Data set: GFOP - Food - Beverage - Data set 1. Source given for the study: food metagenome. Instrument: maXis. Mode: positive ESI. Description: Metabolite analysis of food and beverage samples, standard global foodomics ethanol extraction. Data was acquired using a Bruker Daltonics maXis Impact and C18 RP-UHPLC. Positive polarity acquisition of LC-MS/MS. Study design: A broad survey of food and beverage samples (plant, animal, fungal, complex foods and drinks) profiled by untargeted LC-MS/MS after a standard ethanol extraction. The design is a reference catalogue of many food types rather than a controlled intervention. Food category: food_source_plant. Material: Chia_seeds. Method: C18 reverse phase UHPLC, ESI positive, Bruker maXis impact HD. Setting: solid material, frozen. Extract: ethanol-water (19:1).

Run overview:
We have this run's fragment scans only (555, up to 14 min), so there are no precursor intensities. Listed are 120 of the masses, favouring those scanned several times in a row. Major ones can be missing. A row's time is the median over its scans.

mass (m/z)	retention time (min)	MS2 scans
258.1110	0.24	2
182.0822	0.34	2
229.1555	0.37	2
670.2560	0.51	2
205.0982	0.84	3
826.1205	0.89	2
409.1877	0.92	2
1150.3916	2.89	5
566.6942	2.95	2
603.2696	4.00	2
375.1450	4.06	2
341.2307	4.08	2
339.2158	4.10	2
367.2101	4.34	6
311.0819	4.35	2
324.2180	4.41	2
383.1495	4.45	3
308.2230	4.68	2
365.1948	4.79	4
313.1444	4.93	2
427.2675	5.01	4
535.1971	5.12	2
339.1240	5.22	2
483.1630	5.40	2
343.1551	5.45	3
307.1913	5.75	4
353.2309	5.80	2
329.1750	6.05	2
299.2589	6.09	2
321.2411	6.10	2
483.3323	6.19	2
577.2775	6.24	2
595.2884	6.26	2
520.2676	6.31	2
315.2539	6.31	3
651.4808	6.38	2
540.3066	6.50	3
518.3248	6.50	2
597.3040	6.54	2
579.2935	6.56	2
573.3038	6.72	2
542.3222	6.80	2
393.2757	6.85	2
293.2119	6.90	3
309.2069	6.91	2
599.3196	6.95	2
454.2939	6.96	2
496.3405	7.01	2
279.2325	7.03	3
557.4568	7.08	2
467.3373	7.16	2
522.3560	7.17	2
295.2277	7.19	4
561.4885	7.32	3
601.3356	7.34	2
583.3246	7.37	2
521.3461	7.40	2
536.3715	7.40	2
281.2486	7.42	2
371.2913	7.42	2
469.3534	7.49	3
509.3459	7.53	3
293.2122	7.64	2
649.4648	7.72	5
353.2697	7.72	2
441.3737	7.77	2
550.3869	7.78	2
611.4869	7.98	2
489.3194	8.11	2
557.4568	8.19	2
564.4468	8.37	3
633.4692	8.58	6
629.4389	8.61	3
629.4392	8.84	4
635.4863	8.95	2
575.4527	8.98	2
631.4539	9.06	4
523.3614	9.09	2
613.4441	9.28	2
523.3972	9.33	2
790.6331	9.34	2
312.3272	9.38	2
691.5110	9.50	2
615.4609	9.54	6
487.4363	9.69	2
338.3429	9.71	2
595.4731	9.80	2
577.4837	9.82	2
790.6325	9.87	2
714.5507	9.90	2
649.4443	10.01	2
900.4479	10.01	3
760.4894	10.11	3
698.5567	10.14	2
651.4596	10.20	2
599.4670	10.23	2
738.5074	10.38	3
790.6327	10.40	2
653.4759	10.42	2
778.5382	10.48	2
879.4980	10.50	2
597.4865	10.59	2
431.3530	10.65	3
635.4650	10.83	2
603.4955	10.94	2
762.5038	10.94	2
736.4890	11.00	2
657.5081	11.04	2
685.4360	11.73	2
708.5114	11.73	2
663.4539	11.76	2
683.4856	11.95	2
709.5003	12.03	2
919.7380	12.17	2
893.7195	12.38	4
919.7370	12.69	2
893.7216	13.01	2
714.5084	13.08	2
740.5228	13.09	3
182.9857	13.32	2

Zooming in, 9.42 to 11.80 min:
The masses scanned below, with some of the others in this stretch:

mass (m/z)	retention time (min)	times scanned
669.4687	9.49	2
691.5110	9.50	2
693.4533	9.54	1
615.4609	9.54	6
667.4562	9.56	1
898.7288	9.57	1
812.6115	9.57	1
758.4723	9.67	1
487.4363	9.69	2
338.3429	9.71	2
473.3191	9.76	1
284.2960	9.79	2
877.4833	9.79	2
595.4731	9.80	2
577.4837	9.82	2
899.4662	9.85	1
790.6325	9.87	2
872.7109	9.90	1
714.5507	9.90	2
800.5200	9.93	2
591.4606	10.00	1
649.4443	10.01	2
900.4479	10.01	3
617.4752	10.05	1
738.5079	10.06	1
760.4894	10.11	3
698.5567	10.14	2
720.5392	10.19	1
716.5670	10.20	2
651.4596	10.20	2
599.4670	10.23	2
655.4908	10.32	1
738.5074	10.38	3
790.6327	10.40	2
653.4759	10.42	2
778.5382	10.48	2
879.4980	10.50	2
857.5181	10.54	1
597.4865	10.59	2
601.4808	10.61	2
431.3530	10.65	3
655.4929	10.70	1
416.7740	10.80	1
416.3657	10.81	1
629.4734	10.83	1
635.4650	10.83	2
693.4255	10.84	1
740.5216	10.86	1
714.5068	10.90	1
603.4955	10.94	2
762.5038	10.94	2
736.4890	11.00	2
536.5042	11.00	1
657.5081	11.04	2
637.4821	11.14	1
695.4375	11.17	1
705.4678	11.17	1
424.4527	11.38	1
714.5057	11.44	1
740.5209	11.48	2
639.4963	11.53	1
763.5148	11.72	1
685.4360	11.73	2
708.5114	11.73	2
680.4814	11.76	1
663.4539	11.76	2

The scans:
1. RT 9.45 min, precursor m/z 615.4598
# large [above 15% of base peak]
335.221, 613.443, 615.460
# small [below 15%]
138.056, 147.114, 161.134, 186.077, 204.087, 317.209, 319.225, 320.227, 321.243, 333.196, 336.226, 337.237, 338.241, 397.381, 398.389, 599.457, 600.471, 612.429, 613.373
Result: Ion formula probably C36H64NaO6+.

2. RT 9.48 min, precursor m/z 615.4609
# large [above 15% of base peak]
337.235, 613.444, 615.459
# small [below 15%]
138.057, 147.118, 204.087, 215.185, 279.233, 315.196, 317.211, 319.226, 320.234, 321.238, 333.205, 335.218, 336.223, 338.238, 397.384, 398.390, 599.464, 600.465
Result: Composition C36H64NaO6+; not identified further.
Assigned peaks: 615.459: C36H64NaO6+ precursor; 337.235: C18H34NaO4+; 333.205: C18H30NaO4+; 319.226: C18H32NaO3+; 317.211: C18H30NaO3+; 147.118: C11H15+

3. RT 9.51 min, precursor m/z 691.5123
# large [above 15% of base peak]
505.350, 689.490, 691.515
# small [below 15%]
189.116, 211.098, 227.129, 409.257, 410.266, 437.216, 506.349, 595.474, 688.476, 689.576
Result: Composition C39H72NaO8+; not identified further. This scan alone may not settle the call.

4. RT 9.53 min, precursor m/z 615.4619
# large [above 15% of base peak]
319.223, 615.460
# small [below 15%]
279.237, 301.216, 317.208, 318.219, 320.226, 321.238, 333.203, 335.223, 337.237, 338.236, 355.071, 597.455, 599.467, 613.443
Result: Ion formula probably C36H64NaO6+. This scan alone may not settle the call.

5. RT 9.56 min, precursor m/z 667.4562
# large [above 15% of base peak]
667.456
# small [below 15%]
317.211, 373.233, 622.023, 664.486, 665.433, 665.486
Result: Likely formula C39H64O7 ([M+Na]+, ion C39H64NaO7+).

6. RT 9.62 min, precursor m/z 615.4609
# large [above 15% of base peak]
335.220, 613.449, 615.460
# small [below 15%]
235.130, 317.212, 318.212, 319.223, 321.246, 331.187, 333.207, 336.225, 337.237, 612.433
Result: Likely formula C36H64O6 ([M+Na]+, ion C36H64NaO6+).
Assigned peaks: 615.460: C36H64NaO6+ precursor; 337.237: C18H34NaO4+; 335.220: C18H32NaO4+; 321.246: C20H33O3+

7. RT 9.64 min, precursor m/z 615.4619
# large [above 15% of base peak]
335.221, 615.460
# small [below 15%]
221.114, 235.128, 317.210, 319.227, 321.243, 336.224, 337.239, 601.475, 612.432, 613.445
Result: Likely formula C36H64O6 ([M+Na]+, ion C36H64NaO6+).
Assigned peaks: 615.460: C36H64NaO6+ precursor; 335.221: C18H32NaO4+; 319.227: C18H32NaO3+; 317.210: C18H30NaO3+

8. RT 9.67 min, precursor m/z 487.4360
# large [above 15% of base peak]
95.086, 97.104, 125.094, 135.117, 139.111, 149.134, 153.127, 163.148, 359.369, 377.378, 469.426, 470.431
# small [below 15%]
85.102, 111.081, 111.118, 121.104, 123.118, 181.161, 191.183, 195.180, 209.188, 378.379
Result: Likely the lipid MG 26:0;O (C29H58O5, [M+H]+).
Assigned peaks: 469.426: C29H57O4+; 377.378: C26H49O+; 359.369: C26H47+; 181.161: C12H21O+; 149.134: C11H17+; 135.117: C10H15+; 123.118: C9H15+; 111.118: C8H15+; 111.081: C7H11O+; 95.086: C7H11+; 85.102: C6H13+

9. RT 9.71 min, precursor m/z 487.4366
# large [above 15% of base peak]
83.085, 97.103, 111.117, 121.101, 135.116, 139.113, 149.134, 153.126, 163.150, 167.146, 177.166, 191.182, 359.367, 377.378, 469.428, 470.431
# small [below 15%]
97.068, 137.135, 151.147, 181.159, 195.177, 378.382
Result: Likely the lipid MG 26:0;O (C29H58O5, [M+H]+).
Assigned peaks: 469.428: C29H57O4+; 377.378: C26H49O+; 359.367: C26H47+; 195.177: C13H23O+; 181.159: C12H21O+; 177.166: C13H21+; 163.150: C12H19+; 149.134: C11H17+; 139.113: C9H15O+; 111.117: C8H15+; 97.103: C7H13+; 83.085: C6H11+

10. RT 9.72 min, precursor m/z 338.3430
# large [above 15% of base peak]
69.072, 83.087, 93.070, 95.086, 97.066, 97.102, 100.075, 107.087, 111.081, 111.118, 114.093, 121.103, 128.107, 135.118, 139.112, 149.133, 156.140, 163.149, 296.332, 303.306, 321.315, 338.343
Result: Likely formula C22H43NO ([M+H]+, ion C22H44NO+).
Assigned peaks: 338.343: C22H44NO+ precursor; 303.306: C22H39+; 296.332: C20H42N+; 163.149: C12H19+; 156.140: C9H18NO+; 149.133: C11H17+; 139.112: C9H15O+; 135.118: C10H15+; 128.107: C7H14NO+; 121.103: C9H13+; 111.118: C8H15+; 111.081: C7H11O+; 107.087: C8H11+; 97.102: C7H13+; 97.066: C6H9O+; 95.086: C7H11+; 93.070: C7H9+; 83.087: C6H11+

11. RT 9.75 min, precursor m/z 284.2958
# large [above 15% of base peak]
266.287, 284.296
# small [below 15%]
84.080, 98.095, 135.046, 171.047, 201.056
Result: Ion formula probably C18H38NO+.
Assigned peaks: 284.296: C18H38NO+ precursor; 266.287: C18H36N+; 84.080: C5H10N+

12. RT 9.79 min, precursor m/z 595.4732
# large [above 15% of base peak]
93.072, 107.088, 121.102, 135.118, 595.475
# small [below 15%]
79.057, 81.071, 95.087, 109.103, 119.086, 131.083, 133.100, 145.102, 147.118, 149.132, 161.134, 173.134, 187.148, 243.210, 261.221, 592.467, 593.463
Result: Composition C39H63O4+; not identified further.
Assigned peaks: 595.475: C39H63O4+ precursor; 187.148: C14H19+; 173.134: C13H17+; 161.134: C12H17+; 147.118: C11H15+; 145.102: C11H13+; 135.118: C10H15+; 121.102: C9H13+; 119.086: C9H11+; 109.103: C8H13+; 95.087: C7H11+; 81.071: C6H9+

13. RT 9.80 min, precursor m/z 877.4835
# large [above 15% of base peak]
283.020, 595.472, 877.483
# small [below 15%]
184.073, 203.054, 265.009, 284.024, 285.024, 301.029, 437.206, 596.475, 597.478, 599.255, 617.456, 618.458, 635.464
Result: Likely formula C45H75O13P ([M+Na]+, ion C45H75NaO13P+).
Assigned peaks: 877.483: C45H75NaO13P+ precursor; 283.020: C6H13NaO9P+

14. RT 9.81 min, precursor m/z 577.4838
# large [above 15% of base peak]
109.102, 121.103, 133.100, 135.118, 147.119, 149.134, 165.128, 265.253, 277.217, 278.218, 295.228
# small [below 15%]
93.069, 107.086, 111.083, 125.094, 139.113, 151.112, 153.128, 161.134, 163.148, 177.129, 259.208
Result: Ion formula probably C36H65O5+.
Assigned peaks: 295.228: C18H31O3+; 277.217: C18H29O2+; 265.253: C18H33O+; 259.208: C18H27O+; 177.129: C12H17O+; 165.128: C11H17O+; 163.148: C12H19+; 161.134: C12H17+; 153.128: C10H17O+; 151.112: C10H15O+; 149.134: C11H17+; 139.113: C9H15O+; 135.118: C10H15+; 121.103: C9H13+; 109.102: C8H13+; 107.086: C8H11+

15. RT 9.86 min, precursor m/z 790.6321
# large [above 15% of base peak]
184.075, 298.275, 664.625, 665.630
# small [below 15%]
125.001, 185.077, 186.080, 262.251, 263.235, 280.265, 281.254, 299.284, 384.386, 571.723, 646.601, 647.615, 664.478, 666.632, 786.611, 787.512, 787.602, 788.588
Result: Composition C44H89NO8P+; not identified further.
Assigned peaks: 664.625: C42H82NO4+; 647.615: C39H84O4P+; 298.275: C18H36NO2+; 280.265: C18H34NO+; 184.075: C5H15NO4P+

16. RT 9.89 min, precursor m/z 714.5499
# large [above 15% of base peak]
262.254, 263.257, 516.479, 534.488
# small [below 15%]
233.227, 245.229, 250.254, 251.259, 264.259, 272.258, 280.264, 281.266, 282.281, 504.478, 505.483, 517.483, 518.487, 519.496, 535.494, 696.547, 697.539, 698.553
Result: Tentatively the lipid HexCer 34:2;O3 (C40H75NO9, [M+H]+).
Assigned peaks: 696.547: C40H74NO8+; 505.483: C37H61+; 504.478: C33H62NO2+; 280.264: C18H34NO+; 262.254: C18H32N+; 250.254: C17H32N+; 245.229: C18H29+; 233.227: C17H29+

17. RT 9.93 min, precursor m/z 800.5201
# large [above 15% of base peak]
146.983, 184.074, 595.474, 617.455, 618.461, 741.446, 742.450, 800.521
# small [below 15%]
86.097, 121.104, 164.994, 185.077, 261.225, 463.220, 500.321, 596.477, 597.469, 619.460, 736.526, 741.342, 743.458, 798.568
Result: Likely formula C44H76NO8P ([M+Na]+, ion C44H76NNaO8P+).
Assigned peaks: 800.521: C44H76NNaO8P+ precursor; 743.458: C40H67NNaO8P+•; 742.450: C40H66NNaO8P+; 164.994: C2H7NaO5P+; 146.983: C2H5NaO4P+; 86.097: C5H12N+

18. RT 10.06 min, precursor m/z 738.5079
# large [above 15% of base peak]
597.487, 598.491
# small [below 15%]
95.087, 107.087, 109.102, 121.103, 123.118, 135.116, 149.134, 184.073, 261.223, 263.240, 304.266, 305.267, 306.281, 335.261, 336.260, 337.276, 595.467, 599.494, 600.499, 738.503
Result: Level 3: PE 36:5 | C41H72NO8P | [M+H]+. Only the total of carbons and double bonds is known.
Assigned peaks: 738.503: C41H73NO8P+ precursor; 335.261: C21H35O3+; 304.266: C20H34NO+

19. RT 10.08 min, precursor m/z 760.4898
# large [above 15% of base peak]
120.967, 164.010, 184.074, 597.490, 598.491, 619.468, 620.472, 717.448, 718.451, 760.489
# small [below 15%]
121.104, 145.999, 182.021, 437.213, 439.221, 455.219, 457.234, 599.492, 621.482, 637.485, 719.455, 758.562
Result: Elutes with scan 18, and the two masses fit one molecule, C41H72NO8P, as [M+H]+ there and [M+Na]+ here. That would make the ion C41H72NNaO8P+.
Assigned peaks: 760.489: C41H72NNaO8P+ precursor; 717.448: C39H67NaO8P+; 457.234: C21H39NaO7P+; 437.213: C23H34O6P+; 182.021: C2H10NNaO5P+; 164.010: C2H8NNaO4P+; 145.999: C2H6NNaO3P+

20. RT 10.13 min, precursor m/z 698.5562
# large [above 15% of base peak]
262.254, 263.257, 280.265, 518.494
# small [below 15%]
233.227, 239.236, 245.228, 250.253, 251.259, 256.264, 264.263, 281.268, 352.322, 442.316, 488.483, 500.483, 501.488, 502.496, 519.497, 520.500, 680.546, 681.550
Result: Likely formula C40H75NO8 ([M+H]+, ion C40H76NO8+).
Assigned peaks: 518.494: C34H64NO2+; 280.265: C18H34NO+; 262.254: C18H32N+; 250.253: C17H32N+

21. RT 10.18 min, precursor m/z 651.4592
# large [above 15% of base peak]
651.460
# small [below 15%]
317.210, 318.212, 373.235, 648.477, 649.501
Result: Ion formula probably C39H64NaO6+. This scan alone may not settle the call.

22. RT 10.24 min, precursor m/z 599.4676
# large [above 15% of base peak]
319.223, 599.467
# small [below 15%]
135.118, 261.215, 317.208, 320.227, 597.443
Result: Ion formula probably C36H64NaO5+. This scan alone may not settle the call.

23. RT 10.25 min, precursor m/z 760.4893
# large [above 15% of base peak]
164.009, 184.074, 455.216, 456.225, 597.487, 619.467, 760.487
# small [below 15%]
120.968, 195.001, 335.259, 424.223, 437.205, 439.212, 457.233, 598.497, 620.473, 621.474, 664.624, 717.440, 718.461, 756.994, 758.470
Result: Elutes with scan 18, and the two masses fit one molecule, C41H72NO8P, as [M+H]+ there and [M+Na]+ here. So this ion is probably C41H72NNaO8P+.
Assigned peaks: 760.487: C41H72NNaO8P+ precursor; 717.440: C38H65NNaO8P+•; 164.009: C2H8NNaO4P+

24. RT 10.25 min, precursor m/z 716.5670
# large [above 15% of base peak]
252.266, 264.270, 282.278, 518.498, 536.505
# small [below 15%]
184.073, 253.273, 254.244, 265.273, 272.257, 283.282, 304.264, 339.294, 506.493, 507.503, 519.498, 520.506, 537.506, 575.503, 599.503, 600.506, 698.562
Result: Likely formula C40H77NO9 ([M+H]+, ion C40H78NO9+).
Assigned peaks: 698.562: C40H76NO8+; 600.506: C38H66NO4+; 537.506: C38H65O+; 536.505: C34H66NO3+; 519.498: C38H63+; 518.498: C34H64NO2+; 506.493: C33H64NO2+; 304.264: C20H34NO+; 264.270: C18H34N+

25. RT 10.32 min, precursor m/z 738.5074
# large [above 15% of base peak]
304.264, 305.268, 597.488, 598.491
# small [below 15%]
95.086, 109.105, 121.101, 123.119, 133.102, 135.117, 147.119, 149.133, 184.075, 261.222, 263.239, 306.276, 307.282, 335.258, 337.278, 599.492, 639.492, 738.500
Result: phosphatidylethanolamine; PE 36:5; C41H72NO8P; [M+H]+.
Assigned peaks: 335.258: C21H35O3+; 304.264: C20H34NO+; 263.239: C18H31O+

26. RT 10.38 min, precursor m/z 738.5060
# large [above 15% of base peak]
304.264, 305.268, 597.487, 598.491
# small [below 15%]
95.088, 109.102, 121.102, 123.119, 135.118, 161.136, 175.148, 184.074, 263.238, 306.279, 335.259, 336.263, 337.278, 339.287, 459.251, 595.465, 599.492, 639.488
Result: PE 36:5, C41H72NO8P, [M+H]+; phosphatidylethanolamine by its class-specific fragments. Sum composition; the individual chains are not resolved.
Assigned peaks: 335.259: C21H35O3+; 304.264: C20H34NO+

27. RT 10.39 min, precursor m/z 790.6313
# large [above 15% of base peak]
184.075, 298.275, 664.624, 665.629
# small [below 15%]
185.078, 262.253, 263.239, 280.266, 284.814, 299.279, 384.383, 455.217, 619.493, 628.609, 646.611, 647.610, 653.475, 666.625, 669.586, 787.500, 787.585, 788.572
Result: Composition C44H89NO8P+; not identified further.
Assigned peaks: 298.275: C18H36NO2+; 280.266: C18H34NO+; 184.075: C5H15NO4P+

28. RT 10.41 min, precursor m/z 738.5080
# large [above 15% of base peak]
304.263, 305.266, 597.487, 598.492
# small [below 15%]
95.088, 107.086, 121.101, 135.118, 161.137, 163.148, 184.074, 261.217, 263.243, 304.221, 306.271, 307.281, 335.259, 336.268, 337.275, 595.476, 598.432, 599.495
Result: phosphatidylethanolamine; PE 36:5; C41H72NO8P; [M+H]+.
Assigned peaks: 335.259: C21H35O3+; 121.101: C9H13+

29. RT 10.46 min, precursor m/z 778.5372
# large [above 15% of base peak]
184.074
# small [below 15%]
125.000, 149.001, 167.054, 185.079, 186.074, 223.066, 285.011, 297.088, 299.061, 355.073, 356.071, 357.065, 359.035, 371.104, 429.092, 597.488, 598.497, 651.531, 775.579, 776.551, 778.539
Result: PC 36:6, C44H76NO8P, [M+H]+; phosphatidylcholine by its class-specific fragments. Sum composition; the individual chains are not resolved.
Assigned peaks: 778.539: C44H77NO8P+ precursor; 184.074: C5H15NO4P+

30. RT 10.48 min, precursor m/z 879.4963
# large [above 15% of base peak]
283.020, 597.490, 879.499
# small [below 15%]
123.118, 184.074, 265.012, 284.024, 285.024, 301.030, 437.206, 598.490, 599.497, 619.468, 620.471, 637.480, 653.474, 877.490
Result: Lipid PI 36:5 (C45H77O13P, [M+Na]+); chains and positions are not fixed.
Assigned peaks: 879.499: C45H77NaO13P+ precursor; 283.020: C6H13NaO9P+

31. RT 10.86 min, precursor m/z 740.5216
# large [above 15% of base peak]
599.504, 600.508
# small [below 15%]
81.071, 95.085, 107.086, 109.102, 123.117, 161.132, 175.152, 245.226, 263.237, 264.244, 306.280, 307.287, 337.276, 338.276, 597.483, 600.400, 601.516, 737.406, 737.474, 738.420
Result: phosphatidylethanolamine; PE 36:4; C41H74NO8P; [M+H]+.
Assigned peaks: 599.504: C39H67O4+; 337.276: C21H37O3+; 306.280: C20H36NO+; 263.237: C18H31O+

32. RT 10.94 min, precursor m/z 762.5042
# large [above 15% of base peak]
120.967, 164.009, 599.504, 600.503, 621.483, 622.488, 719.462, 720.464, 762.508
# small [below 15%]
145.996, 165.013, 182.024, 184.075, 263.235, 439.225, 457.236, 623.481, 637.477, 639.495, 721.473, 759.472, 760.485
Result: Appears at about the same time as scan 31, and together they fit one molecule, C41H74NO8P, as [M+H]+ there and [M+Na]+ here. So this ion is probably C41H74NNaO8P+.
Assigned peaks: 762.508: C41H74NNaO8P+ precursor; 720.464: C38H68NNaO8P+; 719.462: C39H69NaO8P+; 639.495: C39H69NaO3P+; 637.477: C39H67NaO3P+; 263.235: C16H32NaO+; 164.009: C2H8NNaO4P+

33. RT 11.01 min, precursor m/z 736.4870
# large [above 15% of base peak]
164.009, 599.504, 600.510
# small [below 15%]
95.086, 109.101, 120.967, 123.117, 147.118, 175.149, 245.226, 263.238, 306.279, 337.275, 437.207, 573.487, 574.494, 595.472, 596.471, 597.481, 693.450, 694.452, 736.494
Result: Likely formula C39H72NO8P ([M+Na]+, ion C39H72NNaO8P+). Class: Glycerophospholipids.
Assigned peaks: 736.494: C39H72NNaO8P+ precursor; 693.450: C37H67NaO8P+; 599.504: C37H68NaO4+; 595.472: C37H64NaO4+; 306.279: C18H37NNaO+; 164.009: C2H8NNaO4P+

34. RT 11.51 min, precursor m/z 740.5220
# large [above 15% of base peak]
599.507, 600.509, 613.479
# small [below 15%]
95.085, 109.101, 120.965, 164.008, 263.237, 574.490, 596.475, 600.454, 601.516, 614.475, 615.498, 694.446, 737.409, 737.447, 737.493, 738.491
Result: phosphatidylethanolamine; PE 36:4; C41H74NO8P; [M+H]+.
Assigned peaks: 615.498: C39H68O3P+; 614.475: C38H65NO3P+; 613.479: C39H66O3P+; 599.507: C39H67O4+; 574.490: C36H64NO4+; 263.237: C18H31O+; 109.101: C8H13+

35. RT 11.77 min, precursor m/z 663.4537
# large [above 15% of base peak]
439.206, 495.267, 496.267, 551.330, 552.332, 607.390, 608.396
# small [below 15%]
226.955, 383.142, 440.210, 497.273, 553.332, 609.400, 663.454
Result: [M+H]+, C42H63O4P, CC(C)(C)c1ccc(OP(=O)(Oc2ccc(C(C)(C)C)cc2C(C)(C)C)Oc2ccc(C(C)(C)C)cc2C(C)(C)C)c(C(C)(C)C)c1, Tris(2,4-di-tert-butylphenyl)phosphate [level 2] Isomers are not excluded.
Assigned peaks: 663.454: C42H64O4P+ precursor; 551.330: C34H48O4P+; 495.267: C30H40O4P+; 439.206: C26H32O4P+; 383.142: C22H24O4P+

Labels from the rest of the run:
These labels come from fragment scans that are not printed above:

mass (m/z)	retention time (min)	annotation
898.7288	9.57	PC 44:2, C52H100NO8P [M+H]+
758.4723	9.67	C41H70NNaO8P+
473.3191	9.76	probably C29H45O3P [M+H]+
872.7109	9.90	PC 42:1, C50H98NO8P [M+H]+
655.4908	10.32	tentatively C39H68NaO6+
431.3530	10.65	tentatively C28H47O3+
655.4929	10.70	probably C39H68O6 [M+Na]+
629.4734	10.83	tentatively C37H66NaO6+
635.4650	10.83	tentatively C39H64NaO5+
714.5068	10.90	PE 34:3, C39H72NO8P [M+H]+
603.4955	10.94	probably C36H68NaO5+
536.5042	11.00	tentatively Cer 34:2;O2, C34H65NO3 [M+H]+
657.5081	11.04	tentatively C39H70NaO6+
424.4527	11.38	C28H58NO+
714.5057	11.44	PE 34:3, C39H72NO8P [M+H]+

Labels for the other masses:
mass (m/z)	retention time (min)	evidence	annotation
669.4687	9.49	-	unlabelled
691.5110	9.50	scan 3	probably C39H72NaO8+
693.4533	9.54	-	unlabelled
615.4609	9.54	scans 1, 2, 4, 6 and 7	probably C36H64O6 [M+Na]+
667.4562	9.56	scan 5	probably C39H64O7 [M+Na]+
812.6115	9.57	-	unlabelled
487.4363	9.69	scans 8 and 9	likely MG 26:0;O, C29H58O5 [M+H]+
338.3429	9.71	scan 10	probably C22H43NO [M+H]+
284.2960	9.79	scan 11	tentatively C18H38NO+
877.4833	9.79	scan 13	probably C45H75O13P [M+Na]+
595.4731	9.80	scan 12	C39H63O4+
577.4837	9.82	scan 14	tentatively C36H65O5+
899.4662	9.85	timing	probably [M+2Na-H]+ of the molecule that gives 877.4833 (C45H75O13P)
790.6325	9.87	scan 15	C44H89NO8P+
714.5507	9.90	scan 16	tentatively HexCer 34:2;O3, C40H75NO9 [M+H]+
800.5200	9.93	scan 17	probably C44H76NO8P [M+Na]+
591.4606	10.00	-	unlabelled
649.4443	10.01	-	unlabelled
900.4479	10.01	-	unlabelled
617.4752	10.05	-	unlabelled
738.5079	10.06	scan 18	PE 36:5, C41H72NO8P [M+H]+
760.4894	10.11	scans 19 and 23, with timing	probably [M+Na]+ of the molecule that gives 738.5079 (PE 36:5)
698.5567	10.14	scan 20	probably C40H75NO8 [M+H]+
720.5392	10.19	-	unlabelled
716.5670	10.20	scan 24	probably C40H77NO9 [M+H]+
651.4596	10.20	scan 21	tentatively C39H64NaO6+
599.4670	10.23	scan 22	tentatively C36H64NaO5+
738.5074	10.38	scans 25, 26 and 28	PE 36:5, C41H72NO8P [M+H]+
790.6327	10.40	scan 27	C44H89NO8P+
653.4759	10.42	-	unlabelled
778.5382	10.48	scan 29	PC 36:6, C44H76NO8P [M+H]+
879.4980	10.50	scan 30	PI 36:5, C45H77O13P [M+Na]+
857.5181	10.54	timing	probably [M+H]+ of the molecule that gives 879.4980 (PI 36:5)
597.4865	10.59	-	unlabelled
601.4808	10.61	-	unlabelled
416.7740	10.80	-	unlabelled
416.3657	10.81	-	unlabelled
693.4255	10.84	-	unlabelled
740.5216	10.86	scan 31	PE 36:4, C41H74NO8P [M+H]+
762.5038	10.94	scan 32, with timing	probably [M+Na]+ of the molecule that gives 740.5216 (PE 36:4)
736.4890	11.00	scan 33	probably C39H72NO8P [M+Na]+
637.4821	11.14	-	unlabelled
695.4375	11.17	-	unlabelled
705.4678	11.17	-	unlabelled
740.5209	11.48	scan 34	PE 36:4, C41H74NO8P [M+H]+
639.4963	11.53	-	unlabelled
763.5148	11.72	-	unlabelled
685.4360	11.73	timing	probably [M+Na]+ of the molecule that gives 663.4539 (putatively Tris(2,4-di-tert-butylphenyl)phosphate), usually a lab contaminant
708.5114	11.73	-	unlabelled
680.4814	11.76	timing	probably [M+NH4]+ of the molecule that gives 663.4539 (putatively Tris(2,4-di-tert-butylphenyl)phosphate), usually a lab contaminant
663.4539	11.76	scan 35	putatively Tris(2,4-di-tert-butylphenyl)phosphate, C42H63O4P [M+H]+, usually a lab contaminant

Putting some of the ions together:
- At 9.79 min, 2 masses probably come from one molecule, C45H75O13P: 877.4833 [M+Na]+ and 899.4662 [M+2Na-H]+.
- At 10.06 min, 2 masses probably come from one molecule, PE 36:5 (C41H72NO8P): 738.5079 [M+H]+ and 760.4894 [M+Na]+.
- At 10.50 min, 2 masses probably come from one molecule, PI 36:5 (C45H77O13P): 879.4980 [M+Na]+ and 857.5181 [M+H]+.
- At 10.86 min, 2 masses probably come from one molecule, PE 36:4 (C41H74NO8P): 740.5216 [M+H]+ and 762.5038 [M+Na]+.
- At 11.76 min, 3 masses probably come from one molecule, putatively Tris(2,4-di-tert-butylphenyl)phosphate (C42H63O4P), usually a lab contaminant: 663.4539 [M+H]+, 685.4360 [M+Na]+ and 680.4814 [M+NH4]+.